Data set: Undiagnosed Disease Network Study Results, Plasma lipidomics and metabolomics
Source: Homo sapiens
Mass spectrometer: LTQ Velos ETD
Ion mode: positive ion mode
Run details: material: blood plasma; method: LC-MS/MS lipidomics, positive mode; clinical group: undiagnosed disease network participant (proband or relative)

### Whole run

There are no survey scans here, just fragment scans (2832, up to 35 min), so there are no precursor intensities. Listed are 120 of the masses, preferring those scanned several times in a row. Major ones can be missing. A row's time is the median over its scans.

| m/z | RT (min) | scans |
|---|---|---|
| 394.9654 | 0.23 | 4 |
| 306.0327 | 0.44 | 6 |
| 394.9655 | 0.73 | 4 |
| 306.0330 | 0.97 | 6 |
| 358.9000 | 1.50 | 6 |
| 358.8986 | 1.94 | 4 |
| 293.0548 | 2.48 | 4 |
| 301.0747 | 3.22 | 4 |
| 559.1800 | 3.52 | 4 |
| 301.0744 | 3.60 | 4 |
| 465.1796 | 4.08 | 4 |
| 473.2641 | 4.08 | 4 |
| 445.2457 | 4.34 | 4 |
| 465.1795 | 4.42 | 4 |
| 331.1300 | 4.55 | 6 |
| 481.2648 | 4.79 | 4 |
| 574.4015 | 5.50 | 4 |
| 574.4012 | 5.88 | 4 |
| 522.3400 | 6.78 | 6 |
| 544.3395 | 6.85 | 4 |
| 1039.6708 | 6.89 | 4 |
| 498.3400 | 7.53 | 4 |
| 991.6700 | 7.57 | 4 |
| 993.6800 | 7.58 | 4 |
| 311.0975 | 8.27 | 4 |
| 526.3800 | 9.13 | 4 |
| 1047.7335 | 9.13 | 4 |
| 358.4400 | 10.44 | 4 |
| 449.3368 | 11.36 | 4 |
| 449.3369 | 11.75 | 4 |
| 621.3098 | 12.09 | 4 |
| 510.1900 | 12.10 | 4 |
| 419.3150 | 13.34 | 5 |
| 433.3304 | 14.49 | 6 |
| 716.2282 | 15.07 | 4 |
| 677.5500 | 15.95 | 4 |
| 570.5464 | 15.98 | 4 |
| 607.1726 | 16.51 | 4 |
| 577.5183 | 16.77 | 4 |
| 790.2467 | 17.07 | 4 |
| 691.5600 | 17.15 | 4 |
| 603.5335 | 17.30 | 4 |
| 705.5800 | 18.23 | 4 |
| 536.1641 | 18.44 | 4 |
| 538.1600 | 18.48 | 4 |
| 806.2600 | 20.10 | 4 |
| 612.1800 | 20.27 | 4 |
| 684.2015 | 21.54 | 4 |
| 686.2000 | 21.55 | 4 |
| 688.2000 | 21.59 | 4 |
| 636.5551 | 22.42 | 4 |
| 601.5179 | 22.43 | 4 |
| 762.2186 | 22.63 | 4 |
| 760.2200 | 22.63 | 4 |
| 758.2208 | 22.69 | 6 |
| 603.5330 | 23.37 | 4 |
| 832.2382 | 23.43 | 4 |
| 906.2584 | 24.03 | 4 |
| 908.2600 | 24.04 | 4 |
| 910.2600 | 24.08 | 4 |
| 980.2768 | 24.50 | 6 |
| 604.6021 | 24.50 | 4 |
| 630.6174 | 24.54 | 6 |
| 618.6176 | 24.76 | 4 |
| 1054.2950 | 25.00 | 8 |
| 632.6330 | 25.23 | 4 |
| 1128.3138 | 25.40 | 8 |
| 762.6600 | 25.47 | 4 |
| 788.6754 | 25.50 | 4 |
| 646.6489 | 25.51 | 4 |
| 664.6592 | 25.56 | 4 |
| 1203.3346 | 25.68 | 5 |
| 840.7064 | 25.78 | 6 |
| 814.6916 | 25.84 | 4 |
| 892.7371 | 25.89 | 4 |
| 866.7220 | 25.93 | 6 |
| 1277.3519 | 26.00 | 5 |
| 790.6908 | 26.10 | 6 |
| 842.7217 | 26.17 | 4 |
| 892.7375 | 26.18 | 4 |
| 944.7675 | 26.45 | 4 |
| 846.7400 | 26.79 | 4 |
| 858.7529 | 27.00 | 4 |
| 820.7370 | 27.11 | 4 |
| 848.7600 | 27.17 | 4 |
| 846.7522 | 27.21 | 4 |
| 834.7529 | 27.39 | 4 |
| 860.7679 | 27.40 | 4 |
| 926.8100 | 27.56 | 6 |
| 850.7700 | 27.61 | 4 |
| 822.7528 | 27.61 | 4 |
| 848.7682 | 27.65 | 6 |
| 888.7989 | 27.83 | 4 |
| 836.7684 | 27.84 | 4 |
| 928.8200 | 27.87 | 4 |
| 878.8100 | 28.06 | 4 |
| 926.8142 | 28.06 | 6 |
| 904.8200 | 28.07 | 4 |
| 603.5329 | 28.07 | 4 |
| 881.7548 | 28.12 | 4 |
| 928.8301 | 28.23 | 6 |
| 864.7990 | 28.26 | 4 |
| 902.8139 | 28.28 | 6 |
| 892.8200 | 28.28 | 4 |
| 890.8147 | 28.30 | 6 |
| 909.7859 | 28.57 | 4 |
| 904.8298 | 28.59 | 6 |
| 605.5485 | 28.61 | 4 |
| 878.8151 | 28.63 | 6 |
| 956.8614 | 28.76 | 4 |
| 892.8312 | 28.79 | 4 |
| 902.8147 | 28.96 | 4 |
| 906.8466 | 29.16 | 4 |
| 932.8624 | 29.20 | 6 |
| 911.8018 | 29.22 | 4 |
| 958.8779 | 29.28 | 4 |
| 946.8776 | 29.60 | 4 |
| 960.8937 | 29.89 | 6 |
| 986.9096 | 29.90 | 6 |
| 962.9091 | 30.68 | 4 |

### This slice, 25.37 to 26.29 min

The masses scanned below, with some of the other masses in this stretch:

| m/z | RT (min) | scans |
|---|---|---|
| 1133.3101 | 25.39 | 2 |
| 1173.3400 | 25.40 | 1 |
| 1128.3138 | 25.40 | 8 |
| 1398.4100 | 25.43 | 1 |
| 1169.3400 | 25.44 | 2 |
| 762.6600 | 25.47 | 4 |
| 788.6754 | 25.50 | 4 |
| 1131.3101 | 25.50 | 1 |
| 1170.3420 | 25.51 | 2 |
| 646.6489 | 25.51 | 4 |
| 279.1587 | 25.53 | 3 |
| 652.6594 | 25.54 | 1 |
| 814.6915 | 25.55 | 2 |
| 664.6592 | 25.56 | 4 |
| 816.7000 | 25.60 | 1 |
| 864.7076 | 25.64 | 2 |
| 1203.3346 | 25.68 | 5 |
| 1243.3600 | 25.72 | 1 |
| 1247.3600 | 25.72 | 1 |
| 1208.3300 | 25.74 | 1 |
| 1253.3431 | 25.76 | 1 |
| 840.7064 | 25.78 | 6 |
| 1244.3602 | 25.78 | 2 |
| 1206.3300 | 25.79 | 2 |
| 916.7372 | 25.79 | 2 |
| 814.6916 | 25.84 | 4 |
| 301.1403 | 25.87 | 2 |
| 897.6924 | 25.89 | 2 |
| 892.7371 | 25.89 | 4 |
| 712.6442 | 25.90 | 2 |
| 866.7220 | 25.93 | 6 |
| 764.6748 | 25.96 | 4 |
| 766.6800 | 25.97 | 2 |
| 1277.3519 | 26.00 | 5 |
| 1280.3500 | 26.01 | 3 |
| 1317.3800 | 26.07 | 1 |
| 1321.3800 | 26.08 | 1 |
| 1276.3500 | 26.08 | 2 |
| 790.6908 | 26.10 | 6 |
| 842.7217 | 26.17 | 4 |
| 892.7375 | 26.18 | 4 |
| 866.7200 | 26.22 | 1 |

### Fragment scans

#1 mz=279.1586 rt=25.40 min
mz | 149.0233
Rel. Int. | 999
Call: Likely formula C16H22O4 ([M+H]+, ion C16H23O4+). Likely class: Benzene and substituted derivatives. A better scan would help confirm this.
Structure candidates for C16H22O4 [M+H]+, most likely first:
- Dibutyl phthalate, CCCCOC(=O)c1ccccc1C(=O)OCCCC 25%
- Diisobutyl phthalate, CC(C)COC(=O)c1ccccc1C(=O)OCC(C)C 7%
- Octyl hydrogen phthalate, CCCCCCCCOC(=O)c1ccccc1C(=O)O 6%
- other 62%
Fragment ions:
- 149.0233: C8H5O3+

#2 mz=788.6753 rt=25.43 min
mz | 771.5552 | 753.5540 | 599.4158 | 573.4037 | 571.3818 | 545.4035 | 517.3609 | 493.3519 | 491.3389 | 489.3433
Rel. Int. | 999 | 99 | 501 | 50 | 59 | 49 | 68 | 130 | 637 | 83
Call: Ion formula C49H90NO6+; adduct and structure open. A better scan would help confirm this. Much of the strong signal is not assigned to this ion.

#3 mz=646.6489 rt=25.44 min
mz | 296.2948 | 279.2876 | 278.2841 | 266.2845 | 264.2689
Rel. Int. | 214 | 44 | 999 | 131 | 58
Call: Ion formula C43H84NO2+; adduct and structure open. Likely class: Sphingolipids.
Fragment ions:
- 296.2948: C19H38NO+
- 278.2841: C19H36N+
- 266.2845: C18H36N+
- 264.2689: C18H34N+

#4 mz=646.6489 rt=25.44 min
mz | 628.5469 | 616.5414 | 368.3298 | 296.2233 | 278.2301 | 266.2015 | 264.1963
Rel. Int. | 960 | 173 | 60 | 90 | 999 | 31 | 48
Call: Ion formula C43H84NO2+; adduct and structure open. A better scan would help confirm this. Much of the strong signal is not assigned to this ion.

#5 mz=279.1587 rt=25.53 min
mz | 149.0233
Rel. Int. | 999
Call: Likely formula C16H22O4 ([M+H]+, ion C16H23O4+). Likely class: Benzene and substituted derivatives.
Structure candidates for C16H22O4 [M+H]+, most likely first:
- Dibutyl phthalate, CCCCOC(=O)c1ccccc1C(=O)OCCCC 29%
- Diisobutyl phthalate, CC(C)COC(=O)c1ccccc1C(=O)OCC(C)C 6%
- Octyl hydrogen phthalate, CCCCCCCCOC(=O)c1ccccc1C(=O)O 6%
- other 59%
Fragment ions:
- 149.0233: C8H5O3+

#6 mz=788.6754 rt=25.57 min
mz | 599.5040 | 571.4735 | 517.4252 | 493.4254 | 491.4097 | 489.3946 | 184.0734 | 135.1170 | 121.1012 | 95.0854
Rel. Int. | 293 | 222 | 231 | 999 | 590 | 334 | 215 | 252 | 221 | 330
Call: triacylglycerol; TG 46:4; C49H86O6; [M+NH4]+. Sum composition; the individual chains are not resolved.
Fragment ions:
- 599.5040: C39H67O4+
- 571.4735: C37H63O4+
- 517.4252: C33H57O4+
- 493.4254: C31H57O4+
- 491.4097: C31H55O4+
- 489.3946: C31H53O4+
- 135.1170: C10H15+
- 121.1012: C9H13+
- 95.0854: C7H11+

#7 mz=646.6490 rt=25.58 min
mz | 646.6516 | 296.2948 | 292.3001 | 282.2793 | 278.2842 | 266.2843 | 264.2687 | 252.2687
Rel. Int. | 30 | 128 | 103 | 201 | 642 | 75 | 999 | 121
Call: Cer 43:1;O2, C43H85NO3, [M+H-H2O]+; ceramide by its class-specific fragments.
Fragment ions:
- 646.6516: precursor
- 296.2948: C19H38NO+
- 292.3001: C20H38N+
- 282.2793: C18H36NO+
- 278.2842: C19H36N+
- 266.2843: C18H36N+
- 264.2687: C18H34N+
- 252.2687: C17H34N+

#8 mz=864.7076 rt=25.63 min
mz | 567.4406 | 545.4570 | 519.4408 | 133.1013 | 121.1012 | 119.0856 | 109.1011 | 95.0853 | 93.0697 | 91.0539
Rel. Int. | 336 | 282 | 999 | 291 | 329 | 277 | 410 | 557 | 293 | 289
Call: [M+NH4]+ of TG 52:8, C55H90O6 (rule-based lipid annotation).
Fragment ions:
- 567.4406: C37H59O4+
- 545.4570: C35H61O4+
- 519.4408: C33H59O4+
- 133.1013: C10H13+
- 121.1012: C9H13+
- 119.0856: C9H11+
- 109.1011: C8H13+
- 95.0853: C7H11+
- 93.0697: C7H9+
- 91.0539: C7H7+

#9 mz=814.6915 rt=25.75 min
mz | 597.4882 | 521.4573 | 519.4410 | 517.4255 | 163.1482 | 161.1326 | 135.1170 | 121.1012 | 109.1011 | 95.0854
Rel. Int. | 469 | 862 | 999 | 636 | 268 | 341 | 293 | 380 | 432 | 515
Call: Level 3: TG 48:5 | C51H88O6 | [M+NH4]+.
Fragment ions:
- 597.4882: C39H65O4+
- 521.4573: C33H61O4+
- 519.4410: C33H59O4+
- 517.4255: C33H57O4+
- 163.1482: C12H19+
- 161.1326: C12H17+
- 135.1170: C10H15+
- 121.1012: C9H13+
- 109.1011: C8H13+
- 95.0854: C7H11+

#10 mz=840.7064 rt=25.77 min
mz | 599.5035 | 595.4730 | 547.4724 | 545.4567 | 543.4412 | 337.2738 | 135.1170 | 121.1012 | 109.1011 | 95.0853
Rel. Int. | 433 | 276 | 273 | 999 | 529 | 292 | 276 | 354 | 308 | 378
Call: triacylglycerol; TG 50:6; C53H90O6; [M+NH4]+.
Fragment ions:
- 599.5035: C39H67O4+
- 595.4730: C39H63O4+
- 547.4724: C35H63O4+
- 545.4567: C35H61O4+
- 543.4412: C35H59O4+
- 337.2738: C21H37O3+
- 135.1170: C10H15+
- 121.1012: C9H13+
- 109.1011: C8H13+
- 95.0853: C7H11+

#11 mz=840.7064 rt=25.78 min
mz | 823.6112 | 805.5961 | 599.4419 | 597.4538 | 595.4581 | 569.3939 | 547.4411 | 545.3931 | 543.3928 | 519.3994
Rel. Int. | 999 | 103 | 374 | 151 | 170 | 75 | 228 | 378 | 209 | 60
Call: Ion formula C53H94NO6+; adduct and structure open. A better scan would help confirm this. Much of the strong signal is not assigned to this ion.

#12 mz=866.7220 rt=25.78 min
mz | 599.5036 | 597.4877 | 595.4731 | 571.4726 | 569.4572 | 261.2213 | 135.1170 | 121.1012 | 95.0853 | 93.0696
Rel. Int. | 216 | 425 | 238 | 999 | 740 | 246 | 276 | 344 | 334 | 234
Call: triacylglycerol; TG 52:7; C55H92O6; [M+NH4]+.
Fragment ions:
- 599.5036: C39H67O4+
- 597.4877: C39H65O4+
- 595.4731: C39H63O4+
- 571.4726: C37H63O4+
- 569.4572: C37H61O4+
- 261.2213: C18H29O+
- 135.1170: C10H15+
- 121.1012: C9H13+
- 95.0853: C7H11+
- 93.0696: C7H9+

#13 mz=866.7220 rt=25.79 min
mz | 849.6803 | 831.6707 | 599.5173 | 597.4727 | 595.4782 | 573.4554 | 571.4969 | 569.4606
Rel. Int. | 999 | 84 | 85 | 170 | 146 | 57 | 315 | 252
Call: Ion formula C55H96NO6+; adduct and structure open. A better scan would help confirm this.

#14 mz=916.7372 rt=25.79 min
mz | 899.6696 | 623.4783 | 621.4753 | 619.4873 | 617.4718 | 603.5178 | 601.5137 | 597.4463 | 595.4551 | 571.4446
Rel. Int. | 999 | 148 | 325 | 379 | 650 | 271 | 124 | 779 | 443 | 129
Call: Best ion formula, uncertain: C59H98NO6+.

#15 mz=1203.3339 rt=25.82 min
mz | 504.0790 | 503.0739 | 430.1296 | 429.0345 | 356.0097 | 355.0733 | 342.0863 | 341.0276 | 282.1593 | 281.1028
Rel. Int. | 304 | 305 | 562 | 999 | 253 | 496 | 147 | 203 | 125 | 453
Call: Likely siloxane background ion. A better scan would help confirm this.

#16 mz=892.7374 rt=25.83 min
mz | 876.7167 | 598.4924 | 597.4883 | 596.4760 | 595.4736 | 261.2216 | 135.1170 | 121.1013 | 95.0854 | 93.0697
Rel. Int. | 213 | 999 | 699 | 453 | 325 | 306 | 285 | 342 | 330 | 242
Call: triacylglycerol; TG 54:8; C57H94O6; [M+NH4]+.
Fragment ions:
- 876.7167: C57H96O6+•
- 597.4883: C39H65O4+
- 595.4736: C39H63O4+
- 261.2216: C18H29O+
- 135.1170: C10H15+
- 121.1013: C9H13+
- 95.0854: C7H11+
- 93.0697: C7H9+

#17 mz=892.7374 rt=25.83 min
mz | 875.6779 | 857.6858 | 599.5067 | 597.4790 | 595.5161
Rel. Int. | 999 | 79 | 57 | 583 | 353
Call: Best ion formula, uncertain: C57H98NO6+. Much of the strong signal is not assigned to this ion.

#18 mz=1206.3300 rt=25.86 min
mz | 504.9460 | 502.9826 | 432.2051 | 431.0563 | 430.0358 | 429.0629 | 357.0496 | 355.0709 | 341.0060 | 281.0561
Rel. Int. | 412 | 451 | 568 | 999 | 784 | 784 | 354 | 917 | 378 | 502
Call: Likely siloxane background ion. A better scan would help confirm this.

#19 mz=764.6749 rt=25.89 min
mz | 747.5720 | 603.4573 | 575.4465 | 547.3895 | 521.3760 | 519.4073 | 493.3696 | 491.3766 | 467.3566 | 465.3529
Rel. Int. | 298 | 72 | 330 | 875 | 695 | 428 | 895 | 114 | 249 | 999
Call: Ion formula C47H90NO6+; adduct and structure open. A better scan would help confirm this. Much of the strong signal is not assigned to this ion.

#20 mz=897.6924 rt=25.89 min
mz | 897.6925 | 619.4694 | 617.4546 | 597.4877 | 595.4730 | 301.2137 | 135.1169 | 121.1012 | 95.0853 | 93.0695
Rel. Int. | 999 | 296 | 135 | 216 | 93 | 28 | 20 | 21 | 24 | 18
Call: Elutes with scan 16, and the two masses fit one molecule, C57H94O6, as [M+NH4]+ there and [M+Na]+ here. The ion is then C57H94NaO6+.
Fragment ions:
- 897.6925: precursor
- 595.4730: C39H63O4+
- 301.2137: C18H30NaO2+
- 135.1169: C10H15+
- 121.1012: C9H13+
- 95.0853: C7H11+
- 93.0695: C7H9+

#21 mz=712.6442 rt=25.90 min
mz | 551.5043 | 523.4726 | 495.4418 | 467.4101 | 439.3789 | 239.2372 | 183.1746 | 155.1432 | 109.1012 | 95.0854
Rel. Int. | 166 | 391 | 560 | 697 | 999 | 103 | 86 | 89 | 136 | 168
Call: triacylglycerol; TG 40:0; C43H82O6; [M+NH4]+.
Fragment ions:
- 551.5043: C35H67O4+
- 523.4726: C33H63O4+
- 495.4418: C31H59O4+
- 467.4101: C29H55O4+
- 439.3789: C27H51O4+
- 239.2372: C16H31O+
- 183.1746: C12H23O+
- 155.1432: C10H19O+
- 109.1012: C8H13+
- 95.0854: C7H11+

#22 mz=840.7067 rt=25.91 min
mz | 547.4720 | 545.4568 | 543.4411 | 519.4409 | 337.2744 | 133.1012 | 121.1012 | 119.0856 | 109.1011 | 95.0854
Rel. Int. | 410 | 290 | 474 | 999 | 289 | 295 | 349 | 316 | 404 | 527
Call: Lipid: TG 50:6 (C53H90O6, [M+NH4]+).
Fragment ions:
- 547.4720: C35H63O4+
- 545.4568: C35H61O4+
- 543.4411: C35H59O4+
- 519.4409: C33H59O4+
- 337.2744: C21H37O3+
- 133.1012: C10H13+
- 121.1012: C9H13+
- 119.0856: C9H11+
- 109.1011: C8H13+
- 95.0854: C7H11+

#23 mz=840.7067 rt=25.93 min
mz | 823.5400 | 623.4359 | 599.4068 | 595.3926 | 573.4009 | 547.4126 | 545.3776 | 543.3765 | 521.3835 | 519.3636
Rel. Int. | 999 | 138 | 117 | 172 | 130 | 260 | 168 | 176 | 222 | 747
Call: Ion formula C53H94NO6+; adduct and structure open. A better scan would help confirm this. Much of the strong signal is not assigned to this ion.

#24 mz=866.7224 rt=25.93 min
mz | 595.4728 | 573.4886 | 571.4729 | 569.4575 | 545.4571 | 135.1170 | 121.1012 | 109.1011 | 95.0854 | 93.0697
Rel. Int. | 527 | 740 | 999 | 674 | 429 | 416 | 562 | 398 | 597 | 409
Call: Lipid: TG 52:7 (C55H92O6, [M+NH4]+).
Fragment ions:
- 595.4728: C39H63O4+
- 573.4886: C37H65O4+
- 571.4729: C37H63O4+
- 569.4575: C37H61O4+
- 545.4571: C35H61O4+
- 135.1170: C10H15+
- 121.1012: C9H13+
- 109.1011: C8H13+
- 95.0854: C7H11+
- 93.0697: C7H9+

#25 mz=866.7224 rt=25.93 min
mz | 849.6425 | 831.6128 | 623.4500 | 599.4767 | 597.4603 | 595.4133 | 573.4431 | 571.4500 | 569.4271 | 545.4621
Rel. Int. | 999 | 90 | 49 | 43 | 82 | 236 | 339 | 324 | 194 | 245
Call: Best ion formula, uncertain: C55H96NO6+. Much of the strong signal is not assigned to this ion.

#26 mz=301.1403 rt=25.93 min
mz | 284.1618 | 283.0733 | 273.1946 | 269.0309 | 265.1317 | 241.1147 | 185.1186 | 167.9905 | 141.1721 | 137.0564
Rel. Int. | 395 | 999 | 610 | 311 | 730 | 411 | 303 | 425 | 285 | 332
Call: Best ion formula, uncertain: C16H22NaO4+. A better scan would help confirm this.

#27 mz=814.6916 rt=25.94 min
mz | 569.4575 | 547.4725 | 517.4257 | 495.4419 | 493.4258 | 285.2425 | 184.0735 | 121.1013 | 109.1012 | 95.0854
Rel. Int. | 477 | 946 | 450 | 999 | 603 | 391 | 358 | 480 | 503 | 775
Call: triacylglycerol; TG 48:5; C51H88O6; [M+NH4]+.
Fragment ions:
- 569.4575: C37H61O4+
- 547.4725: C35H63O4+
- 517.4257: C33H57O4+
- 495.4419: C31H59O4+
- 493.4258: C31H57O4+
- 285.2425: C17H33O3+
- 121.1013: C9H13+
- 109.1012: C8H13+
- 95.0854: C7H11+

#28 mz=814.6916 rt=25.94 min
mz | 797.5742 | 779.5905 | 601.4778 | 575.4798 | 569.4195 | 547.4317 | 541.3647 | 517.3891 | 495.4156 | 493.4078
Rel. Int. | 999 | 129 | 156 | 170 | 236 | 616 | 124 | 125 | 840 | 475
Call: Ion formula C51H92NO6+; adduct and structure open. A better scan would help confirm this.

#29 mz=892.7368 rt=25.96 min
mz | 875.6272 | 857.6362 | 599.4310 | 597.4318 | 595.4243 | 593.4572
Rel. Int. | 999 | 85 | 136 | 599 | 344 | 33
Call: Ion formula C57H98NO6+; adduct and structure open. A better scan would help confirm this. Much of the strong signal is not assigned to this ion.

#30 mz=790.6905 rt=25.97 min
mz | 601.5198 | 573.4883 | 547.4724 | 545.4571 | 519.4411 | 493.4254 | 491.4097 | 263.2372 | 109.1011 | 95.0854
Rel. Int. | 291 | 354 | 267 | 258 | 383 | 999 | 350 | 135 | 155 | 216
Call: [M+NH4]+ of TG 46:3, C49H88O6 (rule-based lipid annotation).
Fragment ions:
- 601.5198: C39H69O4+
- 573.4883: C37H65O4+
- 547.4724: C35H63O4+
- 545.4571: C35H61O4+
- 519.4411: C33H59O4+
- 493.4254: C31H57O4+
- 491.4097: C31H55O4+
- 263.2372: C18H31O+
- 109.1011: C8H13+
- 95.0854: C7H11+

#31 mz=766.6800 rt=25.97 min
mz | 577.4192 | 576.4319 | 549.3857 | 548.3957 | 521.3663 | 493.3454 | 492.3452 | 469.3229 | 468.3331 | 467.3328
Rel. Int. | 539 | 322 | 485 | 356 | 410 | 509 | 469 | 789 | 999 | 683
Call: Best ion formula, uncertain: C47H90NO6+. The selected precursor is its M+2 isotope peak.

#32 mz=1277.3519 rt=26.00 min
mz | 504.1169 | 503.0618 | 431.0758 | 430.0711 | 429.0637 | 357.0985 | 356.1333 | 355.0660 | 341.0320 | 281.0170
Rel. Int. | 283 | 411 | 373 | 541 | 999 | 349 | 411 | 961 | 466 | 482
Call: Likely siloxane background ion. A better scan would help confirm this.

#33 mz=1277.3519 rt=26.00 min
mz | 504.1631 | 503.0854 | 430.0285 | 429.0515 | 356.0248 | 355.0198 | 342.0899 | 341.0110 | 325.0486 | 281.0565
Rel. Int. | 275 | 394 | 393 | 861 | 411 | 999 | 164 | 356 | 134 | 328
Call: Likely siloxane background ion. A better scan would help confirm this.

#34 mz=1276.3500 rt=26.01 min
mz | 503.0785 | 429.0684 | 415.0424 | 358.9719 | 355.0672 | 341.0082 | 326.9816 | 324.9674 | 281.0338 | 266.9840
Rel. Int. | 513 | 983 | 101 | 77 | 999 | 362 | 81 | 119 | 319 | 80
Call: Likely siloxane background ion. A better scan would help confirm this.

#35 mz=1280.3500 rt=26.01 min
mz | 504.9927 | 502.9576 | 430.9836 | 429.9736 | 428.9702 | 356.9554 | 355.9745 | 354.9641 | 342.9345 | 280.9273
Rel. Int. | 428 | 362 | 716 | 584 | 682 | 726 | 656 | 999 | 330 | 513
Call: Likely siloxane background ion. A better scan would help confirm this.

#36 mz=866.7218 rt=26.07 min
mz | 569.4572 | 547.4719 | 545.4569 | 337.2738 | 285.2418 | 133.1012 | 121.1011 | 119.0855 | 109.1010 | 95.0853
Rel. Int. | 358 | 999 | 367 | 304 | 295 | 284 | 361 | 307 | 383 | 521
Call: triacylglycerol; TG 52:7; C55H92O6; [M+NH4]+.
Fragment ions:
- 569.4572: C37H61O4+
- 547.4719: C35H63O4+
- 545.4569: C35H61O4+
- 337.2738: C21H37O3+
- 285.2418: C17H33O3+
- 133.1012: C10H13+
- 121.1011: C9H13+
- 119.0855: C9H11+
- 109.1010: C8H13+
- 95.0853: C7H11+

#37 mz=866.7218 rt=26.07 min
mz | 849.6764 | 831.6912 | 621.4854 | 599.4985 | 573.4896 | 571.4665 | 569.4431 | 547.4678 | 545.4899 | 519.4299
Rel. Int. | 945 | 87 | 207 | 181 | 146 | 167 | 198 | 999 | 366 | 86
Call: Ion formula C55H96NO6+; adduct and structure open.

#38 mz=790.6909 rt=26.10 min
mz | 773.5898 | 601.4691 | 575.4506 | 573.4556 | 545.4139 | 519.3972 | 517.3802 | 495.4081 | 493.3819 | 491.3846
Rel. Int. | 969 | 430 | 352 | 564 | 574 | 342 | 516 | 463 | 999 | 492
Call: Best ion formula, uncertain: C49H92NO6+. Much of the strong signal is not assigned to this ion.

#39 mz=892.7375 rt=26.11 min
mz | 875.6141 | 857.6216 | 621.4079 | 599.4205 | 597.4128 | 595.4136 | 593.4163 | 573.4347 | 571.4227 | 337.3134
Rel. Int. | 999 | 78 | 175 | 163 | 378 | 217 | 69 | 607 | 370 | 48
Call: Best ion formula, uncertain: C57H98NO6+.

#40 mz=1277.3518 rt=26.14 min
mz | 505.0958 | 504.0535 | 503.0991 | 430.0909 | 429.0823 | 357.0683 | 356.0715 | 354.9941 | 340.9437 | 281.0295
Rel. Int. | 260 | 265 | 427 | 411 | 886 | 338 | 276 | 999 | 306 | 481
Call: Likely siloxane background ion. A better scan would help confirm this.

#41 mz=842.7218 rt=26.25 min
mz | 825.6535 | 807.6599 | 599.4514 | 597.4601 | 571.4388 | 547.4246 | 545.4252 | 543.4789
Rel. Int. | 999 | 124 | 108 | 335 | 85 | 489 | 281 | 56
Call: Best ion formula, uncertain: C53H96NO6+. Much of the strong signal is not assigned to this ion.

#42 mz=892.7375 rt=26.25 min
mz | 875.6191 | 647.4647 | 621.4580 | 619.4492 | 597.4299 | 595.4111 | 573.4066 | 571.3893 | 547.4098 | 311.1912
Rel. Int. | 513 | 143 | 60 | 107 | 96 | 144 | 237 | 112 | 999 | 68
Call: Best ion formula, uncertain: C57H98NO6+.

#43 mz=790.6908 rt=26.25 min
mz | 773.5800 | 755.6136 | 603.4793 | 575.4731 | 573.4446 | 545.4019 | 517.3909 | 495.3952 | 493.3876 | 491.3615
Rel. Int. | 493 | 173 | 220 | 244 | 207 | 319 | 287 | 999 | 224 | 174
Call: Best ion formula, uncertain: C49H92NO6+. Much of the strong signal is not assigned to this ion.

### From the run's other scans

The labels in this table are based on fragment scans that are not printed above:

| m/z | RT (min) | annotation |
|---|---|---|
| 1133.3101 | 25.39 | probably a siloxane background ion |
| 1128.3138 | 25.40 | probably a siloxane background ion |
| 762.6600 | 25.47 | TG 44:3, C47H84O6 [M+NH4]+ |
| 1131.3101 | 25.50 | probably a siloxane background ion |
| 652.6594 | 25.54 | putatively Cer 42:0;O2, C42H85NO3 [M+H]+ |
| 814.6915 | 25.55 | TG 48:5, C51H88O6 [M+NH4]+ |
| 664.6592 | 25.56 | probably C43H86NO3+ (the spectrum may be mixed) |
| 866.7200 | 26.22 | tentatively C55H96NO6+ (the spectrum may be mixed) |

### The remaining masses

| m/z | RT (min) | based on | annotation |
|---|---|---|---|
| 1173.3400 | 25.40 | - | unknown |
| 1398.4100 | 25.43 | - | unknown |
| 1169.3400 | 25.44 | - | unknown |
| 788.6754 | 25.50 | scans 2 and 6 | TG 46:4, C49H86O6 [M+NH4]+ |
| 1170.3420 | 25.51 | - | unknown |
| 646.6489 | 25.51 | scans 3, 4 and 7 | Cer 43:1;O2, C43H85NO3 [M+H-H2O]+ |
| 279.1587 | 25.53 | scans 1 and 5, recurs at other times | probably C16H22O4 [M+H]+ (perhaps background, or a peak's tail) |
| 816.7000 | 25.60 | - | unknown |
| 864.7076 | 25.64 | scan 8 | TG 52:8, C55H90O6 [M+NH4]+ |
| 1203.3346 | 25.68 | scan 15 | probably a siloxane background ion |
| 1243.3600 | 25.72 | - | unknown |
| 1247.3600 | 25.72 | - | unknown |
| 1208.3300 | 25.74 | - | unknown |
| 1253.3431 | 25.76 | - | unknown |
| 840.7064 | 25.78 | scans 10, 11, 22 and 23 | TG 50:6, C53H90O6 [M+NH4]+ |
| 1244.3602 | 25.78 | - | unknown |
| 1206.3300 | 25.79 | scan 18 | probably a siloxane background ion |
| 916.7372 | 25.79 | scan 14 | tentatively C59H98NO6+ |
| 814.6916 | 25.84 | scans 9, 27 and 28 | TG 48:5, C51H88O6 [M+NH4]+ |
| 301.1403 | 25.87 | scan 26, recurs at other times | tentatively C16H22NaO4+ (perhaps background, or a peak's tail) |
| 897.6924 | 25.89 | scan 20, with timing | probably [M+Na]+ of the molecule that gives 892.7371 (TG 54:8) |
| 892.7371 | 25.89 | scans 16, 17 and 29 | TG 54:8, C57H94O6 [M+NH4]+ |
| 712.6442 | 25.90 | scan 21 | TG 40:0, C43H82O6 [M+NH4]+ |
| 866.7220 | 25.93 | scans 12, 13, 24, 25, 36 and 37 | TG 52:7, C55H92O6 [M+NH4]+ |
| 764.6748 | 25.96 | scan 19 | probably C47H90NO6+ (the spectrum may be mixed) |
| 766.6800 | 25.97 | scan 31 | perhaps an isotope peak of C47H90NO6+ |
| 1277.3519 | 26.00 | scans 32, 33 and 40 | probably a siloxane background ion |
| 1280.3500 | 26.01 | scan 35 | probably a siloxane background ion |
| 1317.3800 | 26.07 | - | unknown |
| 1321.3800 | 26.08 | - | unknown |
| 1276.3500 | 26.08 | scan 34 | probably a siloxane background ion |
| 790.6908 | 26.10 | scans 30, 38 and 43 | TG 46:3, C49H88O6 [M+NH4]+ |
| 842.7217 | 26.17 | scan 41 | tentatively C53H96NO6+ (the spectrum may be mixed) |
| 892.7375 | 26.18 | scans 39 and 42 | tentatively C57H98NO6+ |

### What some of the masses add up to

- At 25.89 min, 2 masses probably come from one molecule, TG 54:8 (C57H94O6): 892.7371 [M+NH4]+ and 897.6924 [M+Na]+.